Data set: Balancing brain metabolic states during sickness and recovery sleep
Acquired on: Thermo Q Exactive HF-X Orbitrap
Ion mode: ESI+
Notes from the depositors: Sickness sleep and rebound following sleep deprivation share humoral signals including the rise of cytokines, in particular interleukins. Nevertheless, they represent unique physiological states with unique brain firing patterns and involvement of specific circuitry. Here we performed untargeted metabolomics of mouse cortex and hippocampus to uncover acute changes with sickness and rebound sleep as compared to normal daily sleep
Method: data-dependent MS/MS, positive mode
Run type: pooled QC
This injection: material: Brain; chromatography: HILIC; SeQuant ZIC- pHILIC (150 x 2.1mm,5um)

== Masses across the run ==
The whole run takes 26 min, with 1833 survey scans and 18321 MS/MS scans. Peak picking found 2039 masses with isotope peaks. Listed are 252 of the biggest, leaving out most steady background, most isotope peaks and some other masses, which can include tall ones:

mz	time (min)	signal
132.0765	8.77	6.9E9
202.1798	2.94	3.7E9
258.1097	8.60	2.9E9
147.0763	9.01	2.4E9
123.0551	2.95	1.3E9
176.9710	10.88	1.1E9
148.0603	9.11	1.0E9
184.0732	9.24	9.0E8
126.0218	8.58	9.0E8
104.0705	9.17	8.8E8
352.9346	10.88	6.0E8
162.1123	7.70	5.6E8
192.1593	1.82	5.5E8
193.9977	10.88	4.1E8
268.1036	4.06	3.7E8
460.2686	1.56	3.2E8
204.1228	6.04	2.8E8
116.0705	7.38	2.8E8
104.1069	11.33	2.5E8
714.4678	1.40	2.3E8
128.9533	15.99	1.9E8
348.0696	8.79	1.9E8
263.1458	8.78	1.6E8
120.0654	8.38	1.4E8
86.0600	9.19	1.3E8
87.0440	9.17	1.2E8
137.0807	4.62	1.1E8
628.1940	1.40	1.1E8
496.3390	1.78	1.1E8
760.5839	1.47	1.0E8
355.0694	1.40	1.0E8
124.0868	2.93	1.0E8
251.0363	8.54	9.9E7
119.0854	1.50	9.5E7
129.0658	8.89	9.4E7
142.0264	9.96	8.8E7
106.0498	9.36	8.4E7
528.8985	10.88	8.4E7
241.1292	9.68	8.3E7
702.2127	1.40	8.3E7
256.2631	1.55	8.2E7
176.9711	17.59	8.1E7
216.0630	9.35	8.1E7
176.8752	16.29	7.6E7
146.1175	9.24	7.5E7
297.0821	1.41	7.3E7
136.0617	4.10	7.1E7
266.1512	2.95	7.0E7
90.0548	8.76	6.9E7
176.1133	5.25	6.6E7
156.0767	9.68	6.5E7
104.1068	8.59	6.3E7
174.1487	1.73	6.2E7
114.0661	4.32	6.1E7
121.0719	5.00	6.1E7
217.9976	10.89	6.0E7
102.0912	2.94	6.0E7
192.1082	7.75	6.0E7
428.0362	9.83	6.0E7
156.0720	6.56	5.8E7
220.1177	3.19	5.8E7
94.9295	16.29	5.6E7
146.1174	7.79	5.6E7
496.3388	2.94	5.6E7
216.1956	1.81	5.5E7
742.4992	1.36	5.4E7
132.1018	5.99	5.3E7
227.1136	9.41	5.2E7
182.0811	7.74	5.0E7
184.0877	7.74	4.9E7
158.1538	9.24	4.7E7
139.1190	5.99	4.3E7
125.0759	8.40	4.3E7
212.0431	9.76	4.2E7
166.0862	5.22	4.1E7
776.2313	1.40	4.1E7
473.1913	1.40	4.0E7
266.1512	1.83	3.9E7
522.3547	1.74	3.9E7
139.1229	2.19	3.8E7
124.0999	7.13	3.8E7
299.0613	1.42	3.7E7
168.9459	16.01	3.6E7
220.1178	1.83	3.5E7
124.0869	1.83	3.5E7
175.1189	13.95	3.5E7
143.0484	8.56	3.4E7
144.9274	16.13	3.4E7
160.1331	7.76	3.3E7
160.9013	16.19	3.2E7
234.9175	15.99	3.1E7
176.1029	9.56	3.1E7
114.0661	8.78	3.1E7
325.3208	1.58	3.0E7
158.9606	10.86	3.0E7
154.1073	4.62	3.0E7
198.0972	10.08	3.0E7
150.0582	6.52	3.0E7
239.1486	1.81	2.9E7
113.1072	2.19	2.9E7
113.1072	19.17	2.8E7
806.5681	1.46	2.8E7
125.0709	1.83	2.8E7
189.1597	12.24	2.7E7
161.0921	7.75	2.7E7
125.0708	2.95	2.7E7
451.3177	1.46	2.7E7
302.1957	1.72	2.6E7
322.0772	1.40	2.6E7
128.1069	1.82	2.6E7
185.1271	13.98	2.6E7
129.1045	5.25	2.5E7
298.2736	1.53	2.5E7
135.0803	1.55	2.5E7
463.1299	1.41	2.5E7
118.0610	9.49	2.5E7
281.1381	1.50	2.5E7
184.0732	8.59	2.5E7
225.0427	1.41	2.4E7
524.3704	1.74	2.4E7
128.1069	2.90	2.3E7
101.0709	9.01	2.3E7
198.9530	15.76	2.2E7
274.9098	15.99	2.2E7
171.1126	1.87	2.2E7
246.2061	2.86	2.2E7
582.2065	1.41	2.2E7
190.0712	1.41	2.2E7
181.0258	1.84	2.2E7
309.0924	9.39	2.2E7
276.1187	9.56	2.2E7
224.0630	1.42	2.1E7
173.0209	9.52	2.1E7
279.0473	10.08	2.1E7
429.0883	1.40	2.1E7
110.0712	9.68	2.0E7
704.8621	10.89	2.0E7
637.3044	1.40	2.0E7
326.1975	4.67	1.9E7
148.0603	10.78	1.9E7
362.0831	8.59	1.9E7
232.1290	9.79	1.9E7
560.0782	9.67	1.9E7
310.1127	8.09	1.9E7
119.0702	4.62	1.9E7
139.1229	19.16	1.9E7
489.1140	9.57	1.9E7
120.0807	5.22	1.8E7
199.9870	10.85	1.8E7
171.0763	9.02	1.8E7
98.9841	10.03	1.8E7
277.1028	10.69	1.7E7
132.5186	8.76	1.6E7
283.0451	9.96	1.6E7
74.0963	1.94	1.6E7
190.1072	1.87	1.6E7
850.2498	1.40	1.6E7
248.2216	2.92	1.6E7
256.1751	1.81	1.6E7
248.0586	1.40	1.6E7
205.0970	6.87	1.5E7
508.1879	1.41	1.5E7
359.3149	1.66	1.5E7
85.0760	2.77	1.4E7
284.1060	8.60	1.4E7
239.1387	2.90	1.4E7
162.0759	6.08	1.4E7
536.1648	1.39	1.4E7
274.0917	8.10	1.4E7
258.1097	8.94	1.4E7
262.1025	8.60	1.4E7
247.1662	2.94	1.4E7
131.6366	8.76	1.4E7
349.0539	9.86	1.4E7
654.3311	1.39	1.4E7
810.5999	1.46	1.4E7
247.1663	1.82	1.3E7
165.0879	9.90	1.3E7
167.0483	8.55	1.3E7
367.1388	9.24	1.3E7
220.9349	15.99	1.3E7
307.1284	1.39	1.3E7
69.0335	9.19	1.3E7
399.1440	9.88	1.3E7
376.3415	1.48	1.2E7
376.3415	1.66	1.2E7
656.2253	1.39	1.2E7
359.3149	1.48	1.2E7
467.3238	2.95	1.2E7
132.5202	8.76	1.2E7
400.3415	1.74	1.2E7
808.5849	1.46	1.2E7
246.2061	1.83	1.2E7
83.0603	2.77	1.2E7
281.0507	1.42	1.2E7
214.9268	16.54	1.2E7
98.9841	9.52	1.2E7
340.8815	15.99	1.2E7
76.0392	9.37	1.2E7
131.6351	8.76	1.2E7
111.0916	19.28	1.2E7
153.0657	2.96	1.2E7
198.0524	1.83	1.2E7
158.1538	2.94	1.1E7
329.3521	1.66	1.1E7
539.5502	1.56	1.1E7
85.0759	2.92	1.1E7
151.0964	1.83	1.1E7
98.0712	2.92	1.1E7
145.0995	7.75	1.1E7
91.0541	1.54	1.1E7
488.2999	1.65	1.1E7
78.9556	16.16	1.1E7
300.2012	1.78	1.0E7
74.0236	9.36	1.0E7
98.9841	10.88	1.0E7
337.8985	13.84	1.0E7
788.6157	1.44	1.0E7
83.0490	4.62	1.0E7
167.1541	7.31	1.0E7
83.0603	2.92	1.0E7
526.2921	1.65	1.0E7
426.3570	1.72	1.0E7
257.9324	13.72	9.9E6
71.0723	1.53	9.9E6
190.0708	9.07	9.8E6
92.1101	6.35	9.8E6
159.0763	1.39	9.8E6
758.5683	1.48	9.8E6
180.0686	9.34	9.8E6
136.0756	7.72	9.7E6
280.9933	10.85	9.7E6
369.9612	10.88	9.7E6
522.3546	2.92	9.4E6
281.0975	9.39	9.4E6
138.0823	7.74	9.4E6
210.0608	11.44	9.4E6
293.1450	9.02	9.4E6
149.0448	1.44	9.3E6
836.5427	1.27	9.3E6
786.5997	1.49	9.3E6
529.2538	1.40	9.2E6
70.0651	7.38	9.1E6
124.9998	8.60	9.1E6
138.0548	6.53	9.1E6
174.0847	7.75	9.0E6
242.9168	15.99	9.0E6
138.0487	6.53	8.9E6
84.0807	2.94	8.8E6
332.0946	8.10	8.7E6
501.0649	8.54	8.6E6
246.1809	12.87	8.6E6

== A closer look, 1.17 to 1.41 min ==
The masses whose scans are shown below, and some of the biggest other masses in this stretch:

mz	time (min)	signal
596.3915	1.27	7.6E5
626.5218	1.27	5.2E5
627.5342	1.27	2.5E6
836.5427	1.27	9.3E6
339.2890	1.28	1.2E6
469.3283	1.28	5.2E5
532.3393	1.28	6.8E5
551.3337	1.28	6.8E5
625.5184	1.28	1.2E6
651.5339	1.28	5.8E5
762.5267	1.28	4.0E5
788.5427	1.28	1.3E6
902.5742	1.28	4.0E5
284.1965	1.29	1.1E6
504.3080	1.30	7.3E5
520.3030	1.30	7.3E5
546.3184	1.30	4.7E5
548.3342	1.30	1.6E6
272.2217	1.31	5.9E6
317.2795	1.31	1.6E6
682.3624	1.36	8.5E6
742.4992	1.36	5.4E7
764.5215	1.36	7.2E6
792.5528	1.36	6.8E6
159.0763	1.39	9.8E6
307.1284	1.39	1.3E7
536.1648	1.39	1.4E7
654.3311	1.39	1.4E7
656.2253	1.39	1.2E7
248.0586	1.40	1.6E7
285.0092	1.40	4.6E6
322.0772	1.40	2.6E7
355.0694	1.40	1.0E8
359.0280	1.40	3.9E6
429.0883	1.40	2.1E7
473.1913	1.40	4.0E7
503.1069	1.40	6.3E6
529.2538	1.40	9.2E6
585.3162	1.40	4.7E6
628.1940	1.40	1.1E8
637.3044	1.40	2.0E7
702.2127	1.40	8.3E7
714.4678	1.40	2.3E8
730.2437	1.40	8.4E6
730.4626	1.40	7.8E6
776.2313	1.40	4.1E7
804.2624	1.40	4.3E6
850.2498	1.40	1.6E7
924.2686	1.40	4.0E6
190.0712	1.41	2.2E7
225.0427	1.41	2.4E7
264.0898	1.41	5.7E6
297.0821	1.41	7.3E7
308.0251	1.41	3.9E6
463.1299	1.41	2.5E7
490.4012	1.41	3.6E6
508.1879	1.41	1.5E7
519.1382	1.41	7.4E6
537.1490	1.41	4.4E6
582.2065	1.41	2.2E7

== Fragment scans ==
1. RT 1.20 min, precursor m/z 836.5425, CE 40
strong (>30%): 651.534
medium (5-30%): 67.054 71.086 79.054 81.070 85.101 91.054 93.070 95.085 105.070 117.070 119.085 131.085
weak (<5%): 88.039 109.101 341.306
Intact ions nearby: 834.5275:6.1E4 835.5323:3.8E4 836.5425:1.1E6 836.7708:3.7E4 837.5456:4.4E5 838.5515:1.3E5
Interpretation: [M+H]+ of PS 40:6, C46H78NO10P (rule-based lipid annotation).
Fragment ions: m/z 67.054 C5H7+ | m/z 71.086 C5H11+ | m/z 79.054 C6H7+ | m/z 81.070 C6H9+ | m/z 85.101 C6H13+ | m/z 88.039 C3H6NO2+ | m/z 91.054 C7H7+ | m/z 93.070 C7H9+ | m/z 95.085 C7H11+ | m/z 105.070 C8H9+ | m/z 109.101 C8H13+ | m/z 117.070 C9H9+ | m/z 119.085 C9H11+ | m/z 131.085 C10H11+ | m/z 341.306 C21H41O3+ | m/z 651.534 C43H71O4+

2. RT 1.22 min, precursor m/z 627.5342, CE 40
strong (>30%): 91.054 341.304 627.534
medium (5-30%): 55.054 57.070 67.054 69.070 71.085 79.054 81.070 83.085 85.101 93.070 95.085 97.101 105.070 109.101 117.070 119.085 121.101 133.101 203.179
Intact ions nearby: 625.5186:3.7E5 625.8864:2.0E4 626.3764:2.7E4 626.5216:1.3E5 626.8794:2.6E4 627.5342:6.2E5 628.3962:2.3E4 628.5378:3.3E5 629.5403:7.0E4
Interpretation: Ion formula probably C41H71O4+. Confidence 0.51.
Fragment ions: m/z 55.054 C4H7+ | m/z 57.070 C4H9+ | m/z 67.054 C5H7+ | m/z 69.070 C5H9+ | m/z 71.085 C5H11+ | m/z 79.054 C6H7+ | m/z 81.070 C6H9+ | m/z 83.085 C6H11+ | m/z 85.101 C6H13+ | m/z 91.054 C7H7+ | m/z 93.070 C7H9+ | m/z 95.085 C7H11+ | m/z 97.101 C7H13+ | m/z 105.070 C8H9+ | m/z 109.101 C8H13+ | m/z 117.070 C9H9+ | m/z 119.085 C9H11+ | m/z 121.101 C9H13+ | m/z 133.101 C10H13+ | m/z 203.179 C15H23+ | m/z 341.304 C21H41O3+ | m/z 627.534 C41H71O4+ (precursor)

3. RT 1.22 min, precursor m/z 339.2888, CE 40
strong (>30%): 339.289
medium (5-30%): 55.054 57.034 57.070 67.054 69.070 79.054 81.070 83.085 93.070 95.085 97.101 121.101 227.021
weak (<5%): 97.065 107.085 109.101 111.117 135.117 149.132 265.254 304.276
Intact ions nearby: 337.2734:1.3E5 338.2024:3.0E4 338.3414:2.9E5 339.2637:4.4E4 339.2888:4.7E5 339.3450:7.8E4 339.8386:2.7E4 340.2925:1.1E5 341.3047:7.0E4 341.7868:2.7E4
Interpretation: Composition C21H39O3+; not identified further. Confidence 1.00. Likely class: Glycerolipids.
Fragment ions: m/z 55.054 C4H7+ | m/z 57.034 C3H5O+ | m/z 57.070 C4H9+ | m/z 67.054 C5H7+ | m/z 69.070 C5H9+ | m/z 79.054 C6H7+ | m/z 81.070 C6H9+ | m/z 83.085 C6H11+ | m/z 93.070 C7H9+ | m/z 95.085 C7H11+ | m/z 97.065 C6H9O+ | m/z 97.101 C7H13+ | m/z 107.085 C8H11+ | m/z 109.101 C8H13+ | m/z 111.117 C8H15+ | m/z 121.101 C9H13+ | m/z 135.117 C10H15+ | m/z 149.132 C11H17+ | m/z 304.276 C21H36O+• | m/z 339.289 C21H39O3+ (precursor)

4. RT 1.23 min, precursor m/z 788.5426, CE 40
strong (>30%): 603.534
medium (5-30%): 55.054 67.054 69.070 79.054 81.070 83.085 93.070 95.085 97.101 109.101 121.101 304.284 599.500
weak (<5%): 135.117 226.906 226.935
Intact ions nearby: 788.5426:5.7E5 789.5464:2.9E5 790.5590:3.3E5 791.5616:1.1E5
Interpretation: phosphatidylserine; PS 36:2; C42H78NO10P; [M+H]+. Sum composition; the individual chains are not resolved.
Fragment ions: m/z 55.054 C4H7+ | m/z 67.054 C5H7+ | m/z 69.070 C5H9+ | m/z 79.054 C6H7+ | m/z 81.070 C6H9+ | m/z 83.085 C6H11+ | m/z 93.070 C7H9+ | m/z 95.085 C7H11+ | m/z 97.101 C7H13+ | m/z 109.101 C8H13+ | m/z 121.101 C9H13+ | m/z 135.117 C10H15+ | m/z 304.284 C17H38NO3+ | m/z 603.534 C39H71O4+

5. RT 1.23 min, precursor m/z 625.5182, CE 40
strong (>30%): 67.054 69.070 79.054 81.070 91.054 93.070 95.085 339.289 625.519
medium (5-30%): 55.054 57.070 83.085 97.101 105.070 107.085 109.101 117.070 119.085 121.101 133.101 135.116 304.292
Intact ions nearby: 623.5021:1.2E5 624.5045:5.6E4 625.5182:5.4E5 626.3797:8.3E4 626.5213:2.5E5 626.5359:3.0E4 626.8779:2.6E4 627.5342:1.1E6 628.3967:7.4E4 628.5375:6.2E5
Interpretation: Composition C41H69O4+; not identified further. Confidence 0.99. Likely class: Glycerolipids.
Fragment ions: m/z 55.054 C4H7+ | m/z 57.070 C4H9+ | m/z 67.054 C5H7+ | m/z 69.070 C5H9+ | m/z 79.054 C6H7+ | m/z 81.070 C6H9+ | m/z 83.085 C6H11+ | m/z 91.054 C7H7+ | m/z 93.070 C7H9+ | m/z 95.085 C7H11+ | m/z 97.101 C7H13+ | m/z 105.070 C8H9+ | m/z 107.085 C8H11+ | m/z 109.101 C8H13+ | m/z 117.070 C9H9+ | m/z 119.085 C9H11+ | m/z 121.101 C9H13+ | m/z 133.101 C10H13+ | m/z 135.116 C10H15+ | m/z 339.289 C21H39O3+ | m/z 625.519 C41H69O4+ (precursor)

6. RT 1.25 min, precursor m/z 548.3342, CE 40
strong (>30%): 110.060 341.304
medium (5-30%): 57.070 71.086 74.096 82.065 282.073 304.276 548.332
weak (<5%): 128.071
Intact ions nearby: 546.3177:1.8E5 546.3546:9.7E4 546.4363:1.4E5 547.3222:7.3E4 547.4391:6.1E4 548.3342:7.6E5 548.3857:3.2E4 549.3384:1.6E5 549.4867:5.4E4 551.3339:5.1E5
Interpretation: Candidate ion formulas, none certain: C27H51NO8P+, score 0.84; C32H47NNaO5+, score 0.12. Top candidate: [M+H]+ of C27H50NO8P. Assuming C27H51NO8P+: assigned product ions: 341.304 C21H41O3+, 282.073 C9H17NO7P+, 128.071 C6H10NO2+, 110.060 C6H8NO+, 82.065 C5H8N+, 74.096 C4H12N+, 71.086 C5H11+, 57.070 C4H9+. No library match.

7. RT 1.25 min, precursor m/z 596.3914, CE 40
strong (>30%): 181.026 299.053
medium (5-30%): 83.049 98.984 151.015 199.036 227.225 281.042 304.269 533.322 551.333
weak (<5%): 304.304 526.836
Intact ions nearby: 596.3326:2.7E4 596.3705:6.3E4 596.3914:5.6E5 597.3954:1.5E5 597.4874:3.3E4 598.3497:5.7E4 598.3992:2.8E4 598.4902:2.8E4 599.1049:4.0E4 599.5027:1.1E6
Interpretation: Neutral losses: C2H7N to 551.333. Candidate ion formulas, none certain: C29H59NO9P+, score 0.84. Top candidate: [M+H]+ of C29H58NO9P. Assuming C29H59NO9P+: assigned ions: 551.333 C27H52O9P+, 533.322 C27H50O8P+, 299.053 C9H16O9P+, 281.042 C9H14O8P+, 199.036 C5H12O6P+, 181.026 C5H10O5P+, 151.015 C4H8O4P+, 98.984 H4O4P+, 83.049 C5H7O+. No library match.

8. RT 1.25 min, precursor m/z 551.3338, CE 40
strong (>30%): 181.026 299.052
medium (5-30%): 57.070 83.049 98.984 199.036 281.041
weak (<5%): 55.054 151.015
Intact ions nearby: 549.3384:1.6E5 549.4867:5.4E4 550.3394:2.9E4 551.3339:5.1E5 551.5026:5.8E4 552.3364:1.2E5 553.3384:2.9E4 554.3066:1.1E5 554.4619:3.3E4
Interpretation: Candidate ion formulas, none certain: C27H52O9P+, score 0.77; C32H48NaO6+, score 0.12; C29H52KO7+, score 0.11. Top candidate: [M+H]+ of C27H51O9P. Assuming C27H52O9P+: assigned ions: 299.052 C9H16O9P+, 281.041 C9H14O8P+, 199.036 C5H12O6P+, 181.026 C5H10O5P+, 151.015 C4H8O4P+, 98.984 H4O4P+, 83.049 C5H7O+, 57.070 C4H9+, 55.054 C4H7+. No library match.

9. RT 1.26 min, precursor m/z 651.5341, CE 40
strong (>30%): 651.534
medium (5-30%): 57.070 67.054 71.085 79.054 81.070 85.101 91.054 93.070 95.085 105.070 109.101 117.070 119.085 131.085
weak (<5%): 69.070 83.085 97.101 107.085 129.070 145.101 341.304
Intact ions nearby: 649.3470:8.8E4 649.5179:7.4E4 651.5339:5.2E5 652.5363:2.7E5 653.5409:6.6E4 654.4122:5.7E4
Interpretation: Elutes with scan 1, whose fragments include this mass, so it may be a piece formed before the scan. Going by this scan only: Ion formula probably C43H71O4+.
Fragment ions: m/z 57.070 C4H9+ | m/z 67.054 C5H7+ | m/z 69.070 C5H9+ | m/z 71.085 C5H11+ | m/z 79.054 C6H7+ | m/z 81.070 C6H9+ | m/z 83.085 C6H11+ | m/z 85.101 C6H13+ | m/z 91.054 C7H7+ | m/z 93.070 C7H9+ | m/z 95.085 C7H11+ | m/z 97.101 C7H13+ | m/z 105.070 C8H9+ | m/z 107.085 C8H11+ | m/z 109.101 C8H13+ | m/z 117.070 C9H9+ | m/z 119.085 C9H11+ | m/z 129.070 C10H9+ | m/z 131.085 C10H11+ | m/z 145.101 C11H13+ | m/z 341.304 C21H41O3+ | m/z 651.534 C43H71O4+ (precursor)

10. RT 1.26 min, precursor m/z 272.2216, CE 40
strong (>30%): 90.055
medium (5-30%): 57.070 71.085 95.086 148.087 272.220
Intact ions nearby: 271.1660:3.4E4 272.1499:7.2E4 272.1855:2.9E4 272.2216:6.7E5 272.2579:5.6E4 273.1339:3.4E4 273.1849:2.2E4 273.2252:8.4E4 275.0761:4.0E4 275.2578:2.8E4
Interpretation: Composition C15H30NO3+; not identified further. Confidence 1.00.
Fragment ions: m/z 57.070 C4H9+ | m/z 71.085 C5H11+ | m/z 90.055 C3H8NO2+ | m/z 95.086 C7H11+ | m/z 272.220 C15H30NO3+ (precursor)

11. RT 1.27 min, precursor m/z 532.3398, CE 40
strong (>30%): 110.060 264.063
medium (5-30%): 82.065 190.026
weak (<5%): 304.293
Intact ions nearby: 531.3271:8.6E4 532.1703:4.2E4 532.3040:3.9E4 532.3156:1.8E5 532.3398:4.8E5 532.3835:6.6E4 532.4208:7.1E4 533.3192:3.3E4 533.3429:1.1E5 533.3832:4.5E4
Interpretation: Candidate ion formulas, none certain: C27H51NO7P+, score 0.86. Top candidate: [M+H]+ of C27H50NO7P. Assuming C27H51NO7P+: assigned product ions: 264.063 C9H15NO6P+, 190.026 C6H9NO4P+, 110.060 C6H8NO+, 82.065 C5H8N+. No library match.

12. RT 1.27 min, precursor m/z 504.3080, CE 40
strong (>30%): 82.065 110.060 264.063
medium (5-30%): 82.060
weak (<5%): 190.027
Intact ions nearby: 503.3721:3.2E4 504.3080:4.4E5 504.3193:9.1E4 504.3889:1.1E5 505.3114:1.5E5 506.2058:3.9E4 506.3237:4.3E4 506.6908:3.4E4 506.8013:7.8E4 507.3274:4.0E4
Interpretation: Candidate ion formulas, none certain: C25H47NO7P+, score 0.82. Top candidate: [M+H]+ of C25H46NO7P. Assuming C25H47NO7P+: assigned ions: 264.063 C9H15NO6P+, 190.027 C6H9NO4P+, 110.060 C6H8NO+, 82.065 C5H8N+. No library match.

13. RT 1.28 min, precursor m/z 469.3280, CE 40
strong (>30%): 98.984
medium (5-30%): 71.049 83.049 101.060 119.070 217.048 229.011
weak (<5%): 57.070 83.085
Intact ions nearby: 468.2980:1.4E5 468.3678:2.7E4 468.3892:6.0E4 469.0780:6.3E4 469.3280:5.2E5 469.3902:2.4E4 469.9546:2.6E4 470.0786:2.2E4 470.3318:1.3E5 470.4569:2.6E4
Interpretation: Candidate ion formulas, none certain: C23H50O7P+, score 0.77; C28H46NaO4+, score 0.22. Top candidate: [M+H]+ of C23H49O7P. Assuming C23H50O7P+: assigned ions: 217.048 C5H14O7P+, 119.070 C5H11O3+, 101.060 C5H9O2+, 98.984 H4O4P+, 83.085 C6H11+, 83.049 C5H7O+, 71.049 C4H7O+, 57.070 C4H9+. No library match.

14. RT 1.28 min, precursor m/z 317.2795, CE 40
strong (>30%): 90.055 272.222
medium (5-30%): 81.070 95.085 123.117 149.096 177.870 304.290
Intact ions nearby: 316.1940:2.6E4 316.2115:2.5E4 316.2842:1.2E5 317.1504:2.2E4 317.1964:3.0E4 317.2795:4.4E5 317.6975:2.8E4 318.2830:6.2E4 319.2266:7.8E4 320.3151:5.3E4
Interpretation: Likely formula C17H33NO3 ([M+NH4]+, ion C17H37N2O3+). Confidence 0.86. Likely class: Carboxylic acids and derivatives.
Fragment ions: m/z 81.070 C6H9+ | m/z 90.055 C3H8NO2+ | m/z 95.085 C7H11+ | m/z 123.117 C9H15+ | m/z 149.096 C10H13O+ | m/z 272.222 C15H30NO3+ (loss of C2H7N)

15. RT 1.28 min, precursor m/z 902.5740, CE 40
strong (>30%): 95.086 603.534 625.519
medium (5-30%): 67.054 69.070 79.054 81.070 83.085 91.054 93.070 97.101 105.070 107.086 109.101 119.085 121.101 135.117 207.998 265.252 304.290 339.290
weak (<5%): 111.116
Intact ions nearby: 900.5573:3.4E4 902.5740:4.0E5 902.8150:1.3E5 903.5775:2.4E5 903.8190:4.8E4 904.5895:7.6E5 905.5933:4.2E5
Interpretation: PI 38:5, C47H81O13P, [M+NH4]+; phosphatidylinositol by its class-specific fragments.
Fragment ions: m/z 67.054 C5H7+ | m/z 69.070 C5H9+ | m/z 79.054 C6H7+ | m/z 81.070 C6H9+ | m/z 83.085 C6H11+ | m/z 91.054 C7H7+ | m/z 93.070 C7H9+ | m/z 95.086 C7H11+ | m/z 97.101 C7H13+ | m/z 105.070 C8H9+ | m/z 107.086 C8H11+ | m/z 109.101 C8H13+ | m/z 111.116 C8H15+ | m/z 119.085 C9H11+ | m/z 121.101 C9H13+ | m/z 135.117 C10H15+ | m/z 265.252 C18H33O+ | m/z 339.290 C21H39O3+ | m/z 603.534 C39H71O4+ | m/z 625.519 C41H69O4+

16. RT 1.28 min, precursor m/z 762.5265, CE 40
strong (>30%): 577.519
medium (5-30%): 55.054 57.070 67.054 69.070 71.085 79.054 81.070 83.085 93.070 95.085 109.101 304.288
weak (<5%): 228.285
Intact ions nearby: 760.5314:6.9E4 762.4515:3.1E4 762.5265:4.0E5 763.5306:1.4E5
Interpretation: Lipid: PS 34:1 (C40H76NO10P, [M+H]+). Only the total of carbons and double bonds is known.
Fragment ions: m/z 55.054 C4H7+ | m/z 57.070 C4H9+ | m/z 67.054 C5H7+ | m/z 69.070 C5H9+ | m/z 71.085 C5H11+ | m/z 79.054 C6H7+ | m/z 81.070 C6H9+ | m/z 83.085 C6H11+ | m/z 93.070 C7H9+ | m/z 95.085 C7H11+ | m/z 109.101 C8H13+ | m/z 577.519 C37H69O4+

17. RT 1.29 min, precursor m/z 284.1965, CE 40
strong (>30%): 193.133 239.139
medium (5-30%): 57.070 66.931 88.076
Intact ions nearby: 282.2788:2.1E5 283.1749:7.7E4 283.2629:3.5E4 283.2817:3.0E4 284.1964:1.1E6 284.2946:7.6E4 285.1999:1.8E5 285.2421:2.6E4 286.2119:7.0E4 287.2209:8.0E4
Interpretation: Neutral losses: C2H7N to 239.139, C3H9NO2 to 193.133. Candidate ion formulas, none certain: C14H26N3O3+, score 0.88. Top candidate: [M+H]+ of C14H25N3O3. Assuming C14H26N3O3+: assigned ions: 239.139 C12H19N2O3+, 193.133 C11H17N2O+, 88.076 C4H10NO+, 57.070 C4H9+. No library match.

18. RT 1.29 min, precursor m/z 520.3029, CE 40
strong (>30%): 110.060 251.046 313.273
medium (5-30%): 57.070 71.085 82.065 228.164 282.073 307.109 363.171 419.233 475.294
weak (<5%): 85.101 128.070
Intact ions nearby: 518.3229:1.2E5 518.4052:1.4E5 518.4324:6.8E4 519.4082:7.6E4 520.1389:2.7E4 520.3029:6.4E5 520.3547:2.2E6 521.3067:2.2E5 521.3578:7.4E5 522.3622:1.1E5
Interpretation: Fragments with one fitting formula: 110.060 C6H8NO+, 82.065 C5H8N+, 71.085 C5H11+, 57.070 C4H9+. Formula: undetermined. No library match. The spectrum may be mixed.

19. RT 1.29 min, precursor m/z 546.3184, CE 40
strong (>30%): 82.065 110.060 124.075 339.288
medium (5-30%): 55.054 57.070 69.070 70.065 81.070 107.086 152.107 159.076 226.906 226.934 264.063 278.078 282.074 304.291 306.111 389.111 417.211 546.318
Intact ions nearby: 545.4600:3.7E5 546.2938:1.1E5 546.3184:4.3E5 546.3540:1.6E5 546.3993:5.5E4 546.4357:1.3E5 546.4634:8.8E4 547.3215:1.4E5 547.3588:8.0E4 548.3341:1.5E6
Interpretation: Fragments with one fitting formula: 159.076 C6H11N2O3+, 152.107 C9H14NO+, 124.075 C7H10NO+, 110.060 C6H8NO+, 107.086 C8H11+, 82.065 C5H8N+, 81.070 C6H9+, 70.065 C4H8N+, 69.070 C5H9+, 57.070 C4H9+, 55.054 C4H7+. Formula: undetermined. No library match. The spectrum may be mixed.

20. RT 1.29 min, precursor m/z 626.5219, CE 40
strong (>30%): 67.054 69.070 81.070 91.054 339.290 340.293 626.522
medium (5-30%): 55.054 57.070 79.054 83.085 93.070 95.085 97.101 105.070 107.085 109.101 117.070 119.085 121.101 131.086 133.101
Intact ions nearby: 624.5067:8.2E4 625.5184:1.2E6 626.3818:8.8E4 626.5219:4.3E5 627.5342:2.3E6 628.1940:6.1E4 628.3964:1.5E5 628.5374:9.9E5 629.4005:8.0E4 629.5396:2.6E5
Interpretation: Ion formula probably C41H69O4+.

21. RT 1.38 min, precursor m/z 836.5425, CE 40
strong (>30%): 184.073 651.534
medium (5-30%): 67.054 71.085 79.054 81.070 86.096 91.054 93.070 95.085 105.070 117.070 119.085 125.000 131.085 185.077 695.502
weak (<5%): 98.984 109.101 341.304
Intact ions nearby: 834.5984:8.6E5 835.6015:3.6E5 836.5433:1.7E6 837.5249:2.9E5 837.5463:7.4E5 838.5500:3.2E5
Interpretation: Lipid: PS 40:6 (C46H78NO10P, [M+H]+). Sum composition; the individual chains are not resolved.
Fragment ions: m/z 67.054 C5H7+ | m/z 71.085 C5H11+ | m/z 79.054 C6H7+ | m/z 81.070 C6H9+ | m/z 91.054 C7H7+ | m/z 93.070 C7H9+ | m/z 95.085 C7H11+ | m/z 98.984 H4O4P+ | m/z 105.070 C8H9+ | m/z 109.101 C8H13+ | m/z 117.070 C9H9+ | m/z 119.085 C9H11+ | m/z 131.085 C10H11+ | m/z 341.304 C21H41O3+ | m/z 651.534 C43H71O4+

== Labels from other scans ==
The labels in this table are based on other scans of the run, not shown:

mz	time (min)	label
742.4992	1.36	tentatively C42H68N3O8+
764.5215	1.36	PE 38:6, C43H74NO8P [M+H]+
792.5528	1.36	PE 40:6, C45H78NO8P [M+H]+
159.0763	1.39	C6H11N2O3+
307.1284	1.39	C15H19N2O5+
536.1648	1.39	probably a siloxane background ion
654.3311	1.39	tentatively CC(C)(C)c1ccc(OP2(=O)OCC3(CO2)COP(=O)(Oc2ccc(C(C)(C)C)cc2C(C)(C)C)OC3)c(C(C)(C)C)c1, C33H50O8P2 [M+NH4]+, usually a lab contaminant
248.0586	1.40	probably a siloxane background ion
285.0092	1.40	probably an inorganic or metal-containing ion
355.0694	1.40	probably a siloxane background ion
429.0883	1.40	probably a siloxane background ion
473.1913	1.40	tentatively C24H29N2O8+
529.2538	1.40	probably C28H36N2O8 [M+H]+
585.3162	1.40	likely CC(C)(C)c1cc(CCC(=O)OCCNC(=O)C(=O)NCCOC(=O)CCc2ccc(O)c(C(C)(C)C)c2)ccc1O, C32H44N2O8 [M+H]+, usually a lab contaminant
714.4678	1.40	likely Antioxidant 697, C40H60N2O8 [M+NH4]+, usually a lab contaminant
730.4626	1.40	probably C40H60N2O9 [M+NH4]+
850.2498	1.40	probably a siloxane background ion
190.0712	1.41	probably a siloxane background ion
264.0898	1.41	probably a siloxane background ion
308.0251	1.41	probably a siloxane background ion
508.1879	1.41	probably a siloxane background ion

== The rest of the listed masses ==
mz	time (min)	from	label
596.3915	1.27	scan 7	unlabelled
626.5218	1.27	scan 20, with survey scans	probably an isotope peak of 625.5184
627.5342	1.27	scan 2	tentatively C41H71O4+
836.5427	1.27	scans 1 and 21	PS 40:6, C46H78NO10P [M+H]+
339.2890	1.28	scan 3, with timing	C21H39O3+, probably an in-source fragment of the molecule that gives 625.5184 (C41H69O4+)
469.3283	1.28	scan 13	unlabelled
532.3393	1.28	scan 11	unlabelled
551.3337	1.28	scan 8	unlabelled
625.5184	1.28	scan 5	C41H69O4+
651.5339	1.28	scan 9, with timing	C43H71O4+, probably an in-source fragment of the molecule that gives 836.5427 (PS 40:6)
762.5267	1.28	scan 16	PS 34:1, C40H76NO10P [M+H]+
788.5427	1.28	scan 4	PS 36:2, C42H78NO10P [M+H]+
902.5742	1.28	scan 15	PI 38:5, C47H81O13P [M+NH4]+
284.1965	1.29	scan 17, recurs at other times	unlabelled (perhaps background, or a peak's tail)
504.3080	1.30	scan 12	unlabelled
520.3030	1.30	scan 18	unlabelled
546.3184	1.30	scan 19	unlabelled
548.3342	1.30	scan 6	unlabelled
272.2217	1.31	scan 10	C15H30NO3+
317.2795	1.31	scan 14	probably C17H33NO3 [M+NH4]+
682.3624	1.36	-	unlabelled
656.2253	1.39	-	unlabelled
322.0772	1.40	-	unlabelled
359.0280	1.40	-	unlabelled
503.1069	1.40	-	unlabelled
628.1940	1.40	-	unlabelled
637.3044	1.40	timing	probably [M+H]+ of the molecule that gives 654.3311 (C33H50O8P2), usually a lab contaminant
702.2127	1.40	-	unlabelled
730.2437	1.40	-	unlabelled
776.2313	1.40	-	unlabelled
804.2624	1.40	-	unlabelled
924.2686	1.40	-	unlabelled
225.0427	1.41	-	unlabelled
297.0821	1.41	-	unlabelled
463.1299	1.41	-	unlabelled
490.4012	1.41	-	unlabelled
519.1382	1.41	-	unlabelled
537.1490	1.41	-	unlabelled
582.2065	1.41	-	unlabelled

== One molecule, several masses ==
- At 1.27 min, 2 masses probably come from one molecule, PS 40:6 (C46H78NO10P): 836.5427 [M+H]+ and 651.5339 fragment.
- At 1.39 min, 2 masses probably come from one molecule, tentatively CC(C)(C)c1ccc(OP2(=O)OCC3(CO2)COP(=O)(Oc2ccc(C(C)(C)C)cc2C(C)(C)C)OC3)c(C(C)(C)C)c1 (C33H50O8P2), usually a lab contaminant: 654.3311 [M+NH4]+ and 637.3044 [M+H]+.